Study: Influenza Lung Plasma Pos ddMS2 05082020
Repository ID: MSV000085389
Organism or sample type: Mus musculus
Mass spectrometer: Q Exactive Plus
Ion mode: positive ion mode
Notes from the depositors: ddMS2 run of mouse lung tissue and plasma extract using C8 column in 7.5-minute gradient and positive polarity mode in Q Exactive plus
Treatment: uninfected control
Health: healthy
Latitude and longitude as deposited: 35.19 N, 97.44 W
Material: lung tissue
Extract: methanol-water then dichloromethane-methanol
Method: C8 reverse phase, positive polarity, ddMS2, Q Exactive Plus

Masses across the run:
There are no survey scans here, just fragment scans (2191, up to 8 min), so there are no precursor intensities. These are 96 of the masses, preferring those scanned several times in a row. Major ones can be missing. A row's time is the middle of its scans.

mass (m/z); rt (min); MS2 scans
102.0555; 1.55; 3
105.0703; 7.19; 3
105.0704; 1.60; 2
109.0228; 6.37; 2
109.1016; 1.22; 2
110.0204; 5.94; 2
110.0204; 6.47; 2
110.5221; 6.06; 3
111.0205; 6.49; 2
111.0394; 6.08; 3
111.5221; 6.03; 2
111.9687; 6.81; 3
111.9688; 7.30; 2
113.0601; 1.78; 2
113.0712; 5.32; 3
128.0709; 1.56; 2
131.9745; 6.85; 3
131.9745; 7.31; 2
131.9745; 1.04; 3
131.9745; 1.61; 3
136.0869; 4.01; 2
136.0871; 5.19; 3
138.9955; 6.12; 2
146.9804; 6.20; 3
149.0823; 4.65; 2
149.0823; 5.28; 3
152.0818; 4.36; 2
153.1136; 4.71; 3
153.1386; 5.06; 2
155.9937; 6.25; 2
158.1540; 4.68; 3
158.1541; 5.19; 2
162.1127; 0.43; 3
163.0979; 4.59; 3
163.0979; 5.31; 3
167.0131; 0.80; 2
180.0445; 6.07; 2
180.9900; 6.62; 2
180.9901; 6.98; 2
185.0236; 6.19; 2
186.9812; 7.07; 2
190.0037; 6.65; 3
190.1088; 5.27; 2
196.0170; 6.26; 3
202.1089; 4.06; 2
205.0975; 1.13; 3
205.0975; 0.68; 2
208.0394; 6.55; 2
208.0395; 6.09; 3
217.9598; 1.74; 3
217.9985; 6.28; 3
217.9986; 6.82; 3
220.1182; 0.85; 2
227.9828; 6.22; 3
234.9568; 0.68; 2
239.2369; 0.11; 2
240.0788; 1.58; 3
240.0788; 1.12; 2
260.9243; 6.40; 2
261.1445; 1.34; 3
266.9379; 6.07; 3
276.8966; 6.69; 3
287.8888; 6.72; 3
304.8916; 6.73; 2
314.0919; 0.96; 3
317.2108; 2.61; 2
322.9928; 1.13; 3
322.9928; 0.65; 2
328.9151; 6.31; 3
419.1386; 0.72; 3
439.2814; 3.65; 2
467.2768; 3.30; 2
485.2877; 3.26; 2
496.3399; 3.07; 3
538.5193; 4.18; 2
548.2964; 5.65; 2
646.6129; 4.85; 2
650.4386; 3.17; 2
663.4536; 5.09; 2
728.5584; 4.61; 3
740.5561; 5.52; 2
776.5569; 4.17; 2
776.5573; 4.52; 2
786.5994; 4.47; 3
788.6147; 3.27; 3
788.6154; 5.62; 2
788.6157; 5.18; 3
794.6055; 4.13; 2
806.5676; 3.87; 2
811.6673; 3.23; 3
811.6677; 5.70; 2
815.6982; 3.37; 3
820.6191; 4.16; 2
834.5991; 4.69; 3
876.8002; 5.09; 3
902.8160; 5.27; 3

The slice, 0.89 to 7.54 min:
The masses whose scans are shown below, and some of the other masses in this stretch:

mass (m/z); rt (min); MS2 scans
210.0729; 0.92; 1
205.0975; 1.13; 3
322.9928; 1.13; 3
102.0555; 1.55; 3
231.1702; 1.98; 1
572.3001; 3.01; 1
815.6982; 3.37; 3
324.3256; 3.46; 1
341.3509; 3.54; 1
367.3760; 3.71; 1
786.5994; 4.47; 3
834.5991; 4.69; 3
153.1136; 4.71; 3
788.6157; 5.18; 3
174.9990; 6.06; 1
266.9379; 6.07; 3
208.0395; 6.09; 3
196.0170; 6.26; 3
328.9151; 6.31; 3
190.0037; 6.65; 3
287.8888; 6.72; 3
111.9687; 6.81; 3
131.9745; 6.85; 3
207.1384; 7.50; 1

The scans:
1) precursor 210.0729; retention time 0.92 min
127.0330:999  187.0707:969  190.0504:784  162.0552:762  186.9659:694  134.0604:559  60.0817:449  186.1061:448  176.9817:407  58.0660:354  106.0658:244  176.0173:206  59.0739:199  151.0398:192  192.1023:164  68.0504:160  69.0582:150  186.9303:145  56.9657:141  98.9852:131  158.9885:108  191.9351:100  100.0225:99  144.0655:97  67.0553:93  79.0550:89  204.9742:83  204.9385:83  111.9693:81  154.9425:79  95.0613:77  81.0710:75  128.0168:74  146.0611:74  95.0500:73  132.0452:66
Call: Fragments with one fitting formula: 95.0500 C6H7O+, 81.0710 C6H9+, 79.0550 C6H7+, 68.0504 C4H6N+, 67.0553 C5H7+, 60.0817 C3H10N+, 58.0660 C3H8N+.

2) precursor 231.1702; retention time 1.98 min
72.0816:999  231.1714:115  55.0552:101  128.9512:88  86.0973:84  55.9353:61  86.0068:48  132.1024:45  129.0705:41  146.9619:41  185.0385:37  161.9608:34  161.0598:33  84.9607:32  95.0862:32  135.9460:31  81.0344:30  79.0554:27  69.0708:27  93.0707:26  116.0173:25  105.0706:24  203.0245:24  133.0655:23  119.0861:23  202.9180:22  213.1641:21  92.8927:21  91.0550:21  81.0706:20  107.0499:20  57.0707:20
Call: Tentatively ValylIsoleucine, CCC(C)C(NC(=O)C(N)C(C)C)C(=O)O or a related isomer (C11H22N2O3, [M+H]+). (p = 0.59). Class: Carboxylic acids and derivatives.
Chance of each structure for C11H22N2O3 [M+H]+: 0.10 ValylIsoleucine, CCC(C)C(NC(=O)C(N)C(C)C)C(=O)O; 0.08 Valylleucine, CC(C)CC(NC(=O)C(N)C(C)C)C(=O)O; 0.82 something else
Fragment ions: m/z 55.0552 C4H7+; m/z 72.0816 C4H10N+; m/z 86.0973 C5H12N+; m/z 132.1024 C6H14NO2+ (loss of C5H9NO); m/z 231.1714 precursor

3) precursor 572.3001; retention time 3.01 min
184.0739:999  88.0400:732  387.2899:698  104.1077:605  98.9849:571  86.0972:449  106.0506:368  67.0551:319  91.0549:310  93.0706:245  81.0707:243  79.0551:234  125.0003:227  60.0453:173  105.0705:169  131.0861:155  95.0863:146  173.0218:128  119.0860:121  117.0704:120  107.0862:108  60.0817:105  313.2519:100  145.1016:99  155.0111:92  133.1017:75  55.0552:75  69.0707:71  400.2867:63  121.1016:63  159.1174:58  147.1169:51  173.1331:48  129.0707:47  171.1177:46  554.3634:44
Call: Tentatively the lipid LPS 22:5 (C28H46NO9P, [M+H]+). (p = 0.64).
Fragment ions: m/z 55.0552 C4H7+; m/z 60.0453 C2H6NO+; m/z 60.0817 C3H10N+; m/z 67.0551 C5H7+; m/z 69.0707 C5H9+; m/z 79.0551 C6H7+; m/z 81.0707 C6H9+; m/z 86.0972 C5H12N+; m/z 88.0400 C3H6NO2+; m/z 91.0549 C7H7+; m/z 93.0706 C7H9+; m/z 95.0863 C7H11+; m/z 98.9849 H4O4P+; m/z 104.1077 C5H14NO+; m/z 105.0705 C8H9+; m/z 106.0506 C3H8NO3+; m/z 107.0862 C8H11+; m/z 117.0704 C9H9+; m/z 119.0860 C9H11+; m/z 121.1016 C9H13+; m/z 125.0003 C2H6O4P+; m/z 129.0707 C10H9+; m/z 131.0861 C10H11+; m/z 133.1017 C10H13+; m/z 145.1016 C11H13+; m/z 147.1169 C11H15+; m/z 155.0111 C3H8O5P+; m/z 159.1174 C12H15+; m/z 171.1177 C13H15+; m/z 173.0218 C3H10O6P+; m/z 173.1331 C13H17+; m/z 184.0739 C5H15NO4P+; m/z 400.2867 C25H38NO3+

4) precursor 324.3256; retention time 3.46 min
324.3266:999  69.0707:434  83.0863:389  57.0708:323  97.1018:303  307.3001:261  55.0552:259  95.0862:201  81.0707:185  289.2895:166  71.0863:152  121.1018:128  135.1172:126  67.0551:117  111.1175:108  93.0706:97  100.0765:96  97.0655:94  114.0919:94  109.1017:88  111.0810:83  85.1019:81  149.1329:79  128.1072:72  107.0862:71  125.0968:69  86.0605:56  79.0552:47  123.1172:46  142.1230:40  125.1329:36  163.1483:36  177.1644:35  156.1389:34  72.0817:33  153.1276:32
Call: Likely the lipid FA 21:1 amide (C21H41NO, [M+H]+). (p = 0.75).
Fragment ions: m/z 55.0552 C4H7+; m/z 57.0708 C4H9+; m/z 67.0551 C5H7+; m/z 69.0707 C5H9+; m/z 71.0863 C5H11+; m/z 72.0817 C4H10N+; m/z 79.0552 C6H7+; m/z 81.0707 C6H9+; m/z 83.0863 C6H11+; m/z 85.1019 C6H13+; m/z 86.0605 C4H8NO+; m/z 93.0706 C7H9+; m/z 95.0862 C7H11+; m/z 97.0655 C6H9O+; m/z 97.1018 C7H13+; m/z 100.0765 C5H10NO+; m/z 107.0862 C8H11+; m/z 109.1017 C8H13+; m/z 111.0810 C7H11O+; m/z 111.1175 C8H15+; m/z 114.0919 C6H12NO+; m/z 121.1018 C9H13+; m/z 123.1172 C9H15+; m/z 125.0968 C8H13O+; m/z 125.1329 C9H17+; m/z 128.1072 C7H14NO+; m/z 135.1172 C10H15+; m/z 142.1230 C8H16NO+; m/z 149.1329 C11H17+; m/z 153.1276 C10H17O+; m/z 156.1389 C9H18NO+; m/z 163.1483 C12H19+; m/z 177.1644 C13H21+; m/z 289.2895 C21H37+ (loss of H2O + NH3); m/z 307.3001 C21H39O+ (loss of NH3); m/z 324.3266 precursor

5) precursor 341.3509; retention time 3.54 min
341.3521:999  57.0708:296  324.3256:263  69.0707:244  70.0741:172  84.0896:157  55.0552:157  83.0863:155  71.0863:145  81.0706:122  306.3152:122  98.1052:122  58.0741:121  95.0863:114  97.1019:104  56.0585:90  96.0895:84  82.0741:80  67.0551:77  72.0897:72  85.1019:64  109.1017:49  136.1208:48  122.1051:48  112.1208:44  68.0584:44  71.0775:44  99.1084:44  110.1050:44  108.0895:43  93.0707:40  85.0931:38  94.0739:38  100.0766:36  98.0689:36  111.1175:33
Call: Appears at about the same time as scan 4, and the two masses fit one molecule, C21H41NO, as [M+H]+ there and [M+NH4]+ here. From this scan alone: Losses from the precursor: NH3 to 324.3256, H2O + NH3 to 306.3152. Fragments with one fitting formula: 111.1175 C8H15+, 109.1017 C8H13+, 100.0766 C5H10NO+, 97.1019 C7H13+, 95.0863 C7H11+, 93.0707 C7H9+, 85.1019 C6H13+, 83.0863 C6H11+, 81.0706 C6H9+, 71.0863 C5H11+, 69.0707 C5H9+, 67.0551 C5H7+, 57.0708 C4H9+, 55.0552 C4H7+.

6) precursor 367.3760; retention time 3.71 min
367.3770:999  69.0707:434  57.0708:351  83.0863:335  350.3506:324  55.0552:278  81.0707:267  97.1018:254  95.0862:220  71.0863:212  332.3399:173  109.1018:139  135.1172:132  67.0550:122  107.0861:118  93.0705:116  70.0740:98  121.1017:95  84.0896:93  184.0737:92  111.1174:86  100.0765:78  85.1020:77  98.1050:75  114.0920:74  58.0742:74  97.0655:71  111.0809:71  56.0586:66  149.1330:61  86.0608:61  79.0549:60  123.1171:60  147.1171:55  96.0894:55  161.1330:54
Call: Tentatively the lipid FA 24:1 amide (C24H47NO, [M+H]+). What was isolated is the M+1 isotope of that ion. (p = 0.54)

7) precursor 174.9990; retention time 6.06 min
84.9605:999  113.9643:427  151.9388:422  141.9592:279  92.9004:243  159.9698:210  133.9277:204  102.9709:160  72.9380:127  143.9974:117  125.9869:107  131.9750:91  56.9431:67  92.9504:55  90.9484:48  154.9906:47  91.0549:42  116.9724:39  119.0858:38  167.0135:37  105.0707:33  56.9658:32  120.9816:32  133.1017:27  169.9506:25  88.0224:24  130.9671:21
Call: Reads as inorganic or metal-containing ion. (p = 0.80)

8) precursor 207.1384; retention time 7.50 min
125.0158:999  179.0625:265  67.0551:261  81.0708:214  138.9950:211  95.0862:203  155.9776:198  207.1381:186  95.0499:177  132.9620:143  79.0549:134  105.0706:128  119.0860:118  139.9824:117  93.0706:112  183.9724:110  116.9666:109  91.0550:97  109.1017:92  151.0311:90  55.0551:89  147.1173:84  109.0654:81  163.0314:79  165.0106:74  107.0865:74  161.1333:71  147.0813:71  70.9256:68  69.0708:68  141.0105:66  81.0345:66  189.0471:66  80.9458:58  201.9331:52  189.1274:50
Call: Best ion formula, uncertain: C13H19O2+. The call may need more than this one scan.

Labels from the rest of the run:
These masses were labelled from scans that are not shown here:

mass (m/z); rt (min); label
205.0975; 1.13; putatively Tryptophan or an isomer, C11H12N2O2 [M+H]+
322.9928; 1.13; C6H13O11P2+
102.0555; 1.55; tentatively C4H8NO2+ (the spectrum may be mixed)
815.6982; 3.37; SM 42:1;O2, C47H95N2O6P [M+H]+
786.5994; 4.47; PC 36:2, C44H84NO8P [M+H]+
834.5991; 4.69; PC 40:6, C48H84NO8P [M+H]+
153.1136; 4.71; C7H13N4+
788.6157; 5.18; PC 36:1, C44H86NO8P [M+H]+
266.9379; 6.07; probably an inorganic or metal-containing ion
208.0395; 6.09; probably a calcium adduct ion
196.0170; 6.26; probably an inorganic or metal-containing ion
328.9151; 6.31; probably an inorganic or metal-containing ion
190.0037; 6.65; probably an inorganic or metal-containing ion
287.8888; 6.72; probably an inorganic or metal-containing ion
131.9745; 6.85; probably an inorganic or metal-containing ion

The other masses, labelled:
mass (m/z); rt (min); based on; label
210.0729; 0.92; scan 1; unlabelled
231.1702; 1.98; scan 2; tentatively ValylIsoleucine or an isomer, C11H22N2O3 [M+H]+
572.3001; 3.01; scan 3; tentatively LPS 22:5, C28H46NO9P [M+H]+
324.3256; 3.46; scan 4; likely FA 21:1 amide, C21H41NO [M+H]+
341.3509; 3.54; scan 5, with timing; probably [M+NH4]+ of the molecule that gives 324.3256 (likely FA 21:1 amide)
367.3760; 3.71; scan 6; perhaps an isotope peak of C24H48NO+
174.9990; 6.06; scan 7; probably an inorganic or metal-containing ion
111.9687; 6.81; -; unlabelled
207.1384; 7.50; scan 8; tentatively C13H19O2+

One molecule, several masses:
- At 3.46 min, 2 masses probably come from one molecule, likely FA 21:1 amide (C21H41NO): 324.3256 [M+H]+ and 341.3509 [M+NH4]+.